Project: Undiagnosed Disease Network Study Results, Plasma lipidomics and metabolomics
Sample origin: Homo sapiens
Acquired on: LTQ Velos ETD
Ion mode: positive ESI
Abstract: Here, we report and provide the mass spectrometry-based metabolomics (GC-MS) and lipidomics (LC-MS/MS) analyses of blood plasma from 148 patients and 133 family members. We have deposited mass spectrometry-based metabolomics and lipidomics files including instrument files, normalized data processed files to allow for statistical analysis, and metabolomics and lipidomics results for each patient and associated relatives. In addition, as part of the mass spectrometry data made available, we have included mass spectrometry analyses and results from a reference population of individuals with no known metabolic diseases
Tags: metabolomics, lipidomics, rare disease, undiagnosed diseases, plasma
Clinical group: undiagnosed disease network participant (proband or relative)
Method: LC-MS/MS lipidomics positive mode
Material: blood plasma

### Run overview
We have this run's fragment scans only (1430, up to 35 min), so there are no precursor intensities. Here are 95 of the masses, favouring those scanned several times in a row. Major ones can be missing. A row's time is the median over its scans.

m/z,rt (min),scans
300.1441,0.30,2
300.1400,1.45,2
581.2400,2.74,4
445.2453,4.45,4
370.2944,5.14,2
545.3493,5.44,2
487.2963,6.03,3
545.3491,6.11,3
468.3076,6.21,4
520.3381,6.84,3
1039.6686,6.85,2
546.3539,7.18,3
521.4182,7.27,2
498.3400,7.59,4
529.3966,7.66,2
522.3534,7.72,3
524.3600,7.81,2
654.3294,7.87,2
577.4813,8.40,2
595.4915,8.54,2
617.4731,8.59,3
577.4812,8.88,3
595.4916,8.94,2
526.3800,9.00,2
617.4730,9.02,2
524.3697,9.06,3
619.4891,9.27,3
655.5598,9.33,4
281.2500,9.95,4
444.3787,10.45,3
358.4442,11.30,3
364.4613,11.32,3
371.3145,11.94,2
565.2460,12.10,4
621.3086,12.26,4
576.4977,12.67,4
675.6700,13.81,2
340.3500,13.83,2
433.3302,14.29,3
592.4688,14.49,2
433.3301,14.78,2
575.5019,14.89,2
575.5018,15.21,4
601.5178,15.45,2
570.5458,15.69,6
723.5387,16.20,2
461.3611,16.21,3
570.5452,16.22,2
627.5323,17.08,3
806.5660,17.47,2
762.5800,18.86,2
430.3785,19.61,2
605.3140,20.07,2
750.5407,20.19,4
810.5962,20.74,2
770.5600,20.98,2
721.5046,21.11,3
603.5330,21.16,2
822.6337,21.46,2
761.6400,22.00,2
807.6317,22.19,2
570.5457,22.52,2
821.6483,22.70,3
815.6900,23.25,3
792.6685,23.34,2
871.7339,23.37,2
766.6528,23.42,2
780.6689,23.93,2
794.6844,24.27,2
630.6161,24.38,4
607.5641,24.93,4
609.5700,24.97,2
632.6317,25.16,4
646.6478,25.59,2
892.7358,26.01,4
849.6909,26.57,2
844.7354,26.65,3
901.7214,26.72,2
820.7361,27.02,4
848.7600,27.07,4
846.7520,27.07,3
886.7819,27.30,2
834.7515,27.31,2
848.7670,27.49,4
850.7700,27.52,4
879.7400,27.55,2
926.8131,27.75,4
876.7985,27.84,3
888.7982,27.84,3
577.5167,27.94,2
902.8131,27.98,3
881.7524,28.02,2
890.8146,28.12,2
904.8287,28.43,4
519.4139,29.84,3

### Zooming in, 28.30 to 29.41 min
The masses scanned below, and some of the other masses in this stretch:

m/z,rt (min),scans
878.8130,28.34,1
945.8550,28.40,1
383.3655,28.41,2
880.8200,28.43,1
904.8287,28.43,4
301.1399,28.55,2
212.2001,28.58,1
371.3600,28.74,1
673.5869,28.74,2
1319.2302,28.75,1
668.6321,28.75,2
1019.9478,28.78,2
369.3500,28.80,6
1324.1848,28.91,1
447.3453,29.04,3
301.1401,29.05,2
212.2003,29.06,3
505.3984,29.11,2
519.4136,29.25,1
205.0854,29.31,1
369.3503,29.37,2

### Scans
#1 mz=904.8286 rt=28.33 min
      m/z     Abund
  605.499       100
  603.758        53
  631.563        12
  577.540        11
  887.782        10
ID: Tentative composition C57H110NO6+. Estimated probability 0.84.
Assigned peaks: 631.563 = C41H75O4+; 605.499 = C37H67NO5+•

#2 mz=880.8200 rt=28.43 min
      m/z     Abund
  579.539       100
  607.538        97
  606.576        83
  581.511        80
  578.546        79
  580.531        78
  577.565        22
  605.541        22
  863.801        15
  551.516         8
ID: Tentative composition C55H108NO6+. What was isolated is the M+2 isotope of that ion.

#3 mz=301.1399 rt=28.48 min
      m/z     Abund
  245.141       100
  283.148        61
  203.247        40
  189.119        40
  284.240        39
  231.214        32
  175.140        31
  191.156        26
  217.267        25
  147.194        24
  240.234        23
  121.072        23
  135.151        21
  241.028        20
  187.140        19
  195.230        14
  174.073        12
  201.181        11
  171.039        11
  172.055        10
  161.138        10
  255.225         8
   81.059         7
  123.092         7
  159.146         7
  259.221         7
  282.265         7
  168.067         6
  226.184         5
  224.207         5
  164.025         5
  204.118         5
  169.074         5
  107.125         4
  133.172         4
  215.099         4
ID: Tentative composition C16H22NaO4+. This scan alone may not settle the call. Much of the strong signal is not assigned to this ion.

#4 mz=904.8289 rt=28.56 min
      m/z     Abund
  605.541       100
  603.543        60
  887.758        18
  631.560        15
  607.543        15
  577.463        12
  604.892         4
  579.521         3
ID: Tentative composition C57H110NO6+. This scan alone may not settle the call. Estimated probability 0.84.
Assigned peaks: 605.541 = C38H71NO4+•

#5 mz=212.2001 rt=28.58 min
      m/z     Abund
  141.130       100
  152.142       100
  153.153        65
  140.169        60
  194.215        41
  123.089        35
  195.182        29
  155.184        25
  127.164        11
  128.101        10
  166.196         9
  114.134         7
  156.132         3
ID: Tentative composition C13H26NO+. Much of the strong signal is not assigned to this ion.

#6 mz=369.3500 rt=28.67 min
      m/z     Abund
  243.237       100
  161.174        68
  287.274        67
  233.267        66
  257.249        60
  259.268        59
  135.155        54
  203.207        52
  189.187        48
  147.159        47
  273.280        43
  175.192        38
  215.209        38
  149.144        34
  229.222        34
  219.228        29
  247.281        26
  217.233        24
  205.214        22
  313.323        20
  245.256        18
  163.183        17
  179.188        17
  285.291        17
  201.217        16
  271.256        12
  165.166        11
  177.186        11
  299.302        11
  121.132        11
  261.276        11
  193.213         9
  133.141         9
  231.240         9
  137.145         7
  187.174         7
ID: Tentative composition C27H45+. This scan alone may not settle the call. Much of the strong signal is not assigned to this ion.

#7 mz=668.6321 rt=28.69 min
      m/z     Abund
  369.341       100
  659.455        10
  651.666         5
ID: Tentative composition C45H82NO2+. Estimated probability 0.75.
Assigned peaks: 369.341 = C26H43N+•

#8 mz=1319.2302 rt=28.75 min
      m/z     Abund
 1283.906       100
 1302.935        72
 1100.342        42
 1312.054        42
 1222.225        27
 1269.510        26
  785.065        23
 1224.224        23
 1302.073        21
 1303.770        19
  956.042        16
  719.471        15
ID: Tentative composition C90H160NO4+. This ion alone may not settle the call. Much of the strong signal is not assigned to this ion.

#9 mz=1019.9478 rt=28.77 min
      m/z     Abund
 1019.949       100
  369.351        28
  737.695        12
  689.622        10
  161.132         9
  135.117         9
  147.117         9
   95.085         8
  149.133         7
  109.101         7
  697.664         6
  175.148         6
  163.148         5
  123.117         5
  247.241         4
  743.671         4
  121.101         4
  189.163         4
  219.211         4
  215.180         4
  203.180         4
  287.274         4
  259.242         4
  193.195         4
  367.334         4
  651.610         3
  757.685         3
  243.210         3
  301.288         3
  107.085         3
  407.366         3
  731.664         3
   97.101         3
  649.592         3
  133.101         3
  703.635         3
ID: Tentatively CC(C)CCCC(C)C1CCC2C3CC=C4CC(CCCCCCCCC=CCCCCCCCC(=O)OC5CCC6(C)C(=CCC7C6CCC6(C)C(C(C)CCCC(C)C)CCC76)C5)CCC4(C)C3CCC12C or a related isomer (C72H122O2, [M+H]+). Estimated probability 0.50. Class: Steroids and steroid derivatives.
Ranked candidates for C72H122O2 [M+H]+: CC(C)CCCC(C)C1CCC2C3CC=C4CC(CCCCCCCCC=CCCCCCCCC(=O)OC5CCC6(C)C(=CCC7C6CCC6(C)C(C(C)CCCC(C)C)CCC76)C5)CCC4(C)C3CCC12C (40%); other (60%)
Assigned peaks: 1019.949 = C72H123O2+ (precursor); 757.685 = C53H89O2+; 743.671 = C52H87O2+; 737.695 = C54H89+; 703.635 = C49H83O2+; 697.664 = C51H85+; 689.622 = C48H81O2+; 651.610 = C45H79O2+; 649.592 = C45H77O2+; 407.366 = C30H47+; 369.351 = C27H45+; 367.334 = C27H43+; 301.288 = C22H37+; 287.274 = C21H35+; 259.242 = C19H31+; 247.241 = C18H31+; 243.210 = C18H27+; 219.211 = C16H27+; 215.180 = C16H23+; 203.180 = C15H23+; 193.195 = C14H25+; 189.163 = C14H21+; 175.148 = C13H19+; 163.148 = C12H19+; 161.132 = C12H17+; 149.133 = C11H17+; 147.117 = C11H15+; 135.117 = C10H15+; 133.101 = C10H13+; 123.117 = C9H15+; 121.101 = C9H13+; 109.101 = C8H13+; 107.085 = C8H11+; 97.101 = C7H13+; 95.085 = C7H11+

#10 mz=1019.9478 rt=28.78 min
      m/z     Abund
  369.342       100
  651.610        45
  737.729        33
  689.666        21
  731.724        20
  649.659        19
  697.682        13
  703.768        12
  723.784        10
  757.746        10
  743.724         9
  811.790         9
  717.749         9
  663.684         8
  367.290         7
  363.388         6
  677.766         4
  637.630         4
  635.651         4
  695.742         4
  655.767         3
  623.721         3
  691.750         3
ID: Tentative composition C72H123O2+. This scan alone may not settle the call. Much of the strong signal is not assigned to this ion.

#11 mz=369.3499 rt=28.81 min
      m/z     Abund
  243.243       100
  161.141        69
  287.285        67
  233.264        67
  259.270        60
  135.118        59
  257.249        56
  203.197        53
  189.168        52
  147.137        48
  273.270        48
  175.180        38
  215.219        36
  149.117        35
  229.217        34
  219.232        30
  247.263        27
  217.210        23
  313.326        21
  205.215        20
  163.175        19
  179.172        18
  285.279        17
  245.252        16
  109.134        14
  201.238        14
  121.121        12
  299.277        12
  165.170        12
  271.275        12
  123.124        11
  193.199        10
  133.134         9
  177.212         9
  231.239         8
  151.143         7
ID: Tentative composition C27H45+. This scan alone may not settle the call. Much of the strong signal is not assigned to this ion.

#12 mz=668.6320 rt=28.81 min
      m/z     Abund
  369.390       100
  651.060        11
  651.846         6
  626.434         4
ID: Tentative composition C45H82NO2+. This scan alone may not settle the call. Much of the strong signal is not assigned to this ion.

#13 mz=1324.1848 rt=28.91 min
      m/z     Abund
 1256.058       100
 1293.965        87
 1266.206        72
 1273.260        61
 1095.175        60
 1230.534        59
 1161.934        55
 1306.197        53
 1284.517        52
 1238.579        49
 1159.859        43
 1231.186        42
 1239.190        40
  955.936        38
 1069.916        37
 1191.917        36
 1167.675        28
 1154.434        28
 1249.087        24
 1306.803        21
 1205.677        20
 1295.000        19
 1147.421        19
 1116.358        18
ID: Tentative composition C90H156NaO4+. This ion alone may not settle the call.

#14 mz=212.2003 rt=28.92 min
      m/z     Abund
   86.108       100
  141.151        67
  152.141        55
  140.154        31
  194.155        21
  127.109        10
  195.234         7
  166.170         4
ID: Tentative composition C13H26NO+.

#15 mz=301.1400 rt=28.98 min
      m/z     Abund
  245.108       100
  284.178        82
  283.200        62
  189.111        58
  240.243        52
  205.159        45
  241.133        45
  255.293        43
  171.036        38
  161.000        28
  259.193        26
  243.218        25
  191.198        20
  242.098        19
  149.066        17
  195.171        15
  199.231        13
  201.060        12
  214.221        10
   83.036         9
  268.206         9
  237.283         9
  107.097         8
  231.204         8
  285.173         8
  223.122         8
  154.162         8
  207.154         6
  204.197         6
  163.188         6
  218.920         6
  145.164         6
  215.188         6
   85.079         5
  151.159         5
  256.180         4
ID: The ion is C16H22NaO4+. This scan alone may not settle the call.

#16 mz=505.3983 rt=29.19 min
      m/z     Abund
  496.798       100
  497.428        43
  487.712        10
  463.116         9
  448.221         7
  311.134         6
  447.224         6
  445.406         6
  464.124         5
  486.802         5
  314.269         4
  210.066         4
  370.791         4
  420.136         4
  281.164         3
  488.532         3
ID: Tentative composition C30H53N2O4+. This scan alone may not settle the call. Much of the strong signal is not assigned to this ion.

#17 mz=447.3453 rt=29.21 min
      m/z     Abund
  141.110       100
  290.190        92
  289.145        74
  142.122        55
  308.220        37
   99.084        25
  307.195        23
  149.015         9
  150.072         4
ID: The ion is C28H47O4+. This scan alone may not settle the call. Much of the strong signal is not assigned to this ion.

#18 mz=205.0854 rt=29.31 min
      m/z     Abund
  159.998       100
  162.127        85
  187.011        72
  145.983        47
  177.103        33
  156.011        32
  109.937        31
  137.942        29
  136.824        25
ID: Tentative composition C12H13O3+. This scan alone may not settle the call.

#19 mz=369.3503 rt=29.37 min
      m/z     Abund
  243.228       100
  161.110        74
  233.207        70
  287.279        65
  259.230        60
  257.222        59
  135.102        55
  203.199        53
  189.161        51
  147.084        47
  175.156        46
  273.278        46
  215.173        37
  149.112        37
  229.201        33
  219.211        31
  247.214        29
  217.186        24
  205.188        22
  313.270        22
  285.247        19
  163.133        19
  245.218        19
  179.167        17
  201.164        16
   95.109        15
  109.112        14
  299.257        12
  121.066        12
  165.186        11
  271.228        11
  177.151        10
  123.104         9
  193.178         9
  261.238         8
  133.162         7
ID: Tentative composition C27H45+. This scan alone may not settle the call. Much of the strong signal is not assigned to this ion.

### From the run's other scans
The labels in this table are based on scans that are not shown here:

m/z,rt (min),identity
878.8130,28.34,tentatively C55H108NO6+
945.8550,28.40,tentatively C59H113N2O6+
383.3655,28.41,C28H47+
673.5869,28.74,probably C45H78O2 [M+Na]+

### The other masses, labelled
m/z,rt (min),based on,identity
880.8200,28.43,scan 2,perhaps an isotope peak of C55H108NO6+
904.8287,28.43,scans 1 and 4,tentatively C57H110NO6+
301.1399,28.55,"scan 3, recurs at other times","tentatively C16H22NaO4+ (the spectrum may be mixed) (perhaps background, or a peak's tail)"
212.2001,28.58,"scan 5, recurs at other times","tentatively C13H26NO+ (the spectrum may be mixed) (perhaps background, or a peak's tail)"
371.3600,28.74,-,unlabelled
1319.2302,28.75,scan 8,tentatively C90H160NO4+ (the spectrum may be mixed)
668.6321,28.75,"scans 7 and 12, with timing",probably [M+NH4]+ of the molecule that gives 673.5869 (C45H78O2)
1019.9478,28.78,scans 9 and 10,"tentatively CC(C)CCCC(C)C1CCC2C3CC=C4CC(CCCCCCCCC=CCCCCCCCC(=O)OC5CCC6(C)C(=CCC7C6CCC6(C)C(C(C)CCCC(C)C)CCC76)C5)CCC4(C)C3CCC12C or an isomer, C72H122O2 [M+H]+"
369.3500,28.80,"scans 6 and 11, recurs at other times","tentatively C27H45+ (the spectrum may be mixed) (perhaps background, or a peak's tail)"
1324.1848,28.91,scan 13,tentatively C90H156NaO4+
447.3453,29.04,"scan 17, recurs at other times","probably C28H47O4+ (the spectrum may be mixed) (perhaps background, or a peak's tail)"
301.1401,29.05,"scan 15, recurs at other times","probably C16H22NaO4+ (perhaps background, or a peak's tail)"
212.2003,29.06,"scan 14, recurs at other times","tentatively C13H26NO+ (perhaps background, or a peak's tail)"
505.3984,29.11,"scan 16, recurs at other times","tentatively C30H53N2O4+ (the spectrum may be mixed) (perhaps background, or a peak's tail)"
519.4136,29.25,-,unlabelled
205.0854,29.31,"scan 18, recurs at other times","tentatively C12H13O3+ (perhaps background, or a peak's tail)"
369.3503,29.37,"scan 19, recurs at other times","tentatively C27H45+ (the spectrum may be mixed) (perhaps background, or a peak's tail)"

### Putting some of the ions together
- At 28.74 min, 2 masses probably come from one molecule, C45H78O2: 673.5869 [M+Na]+ and 668.6321 [M+NH4]+.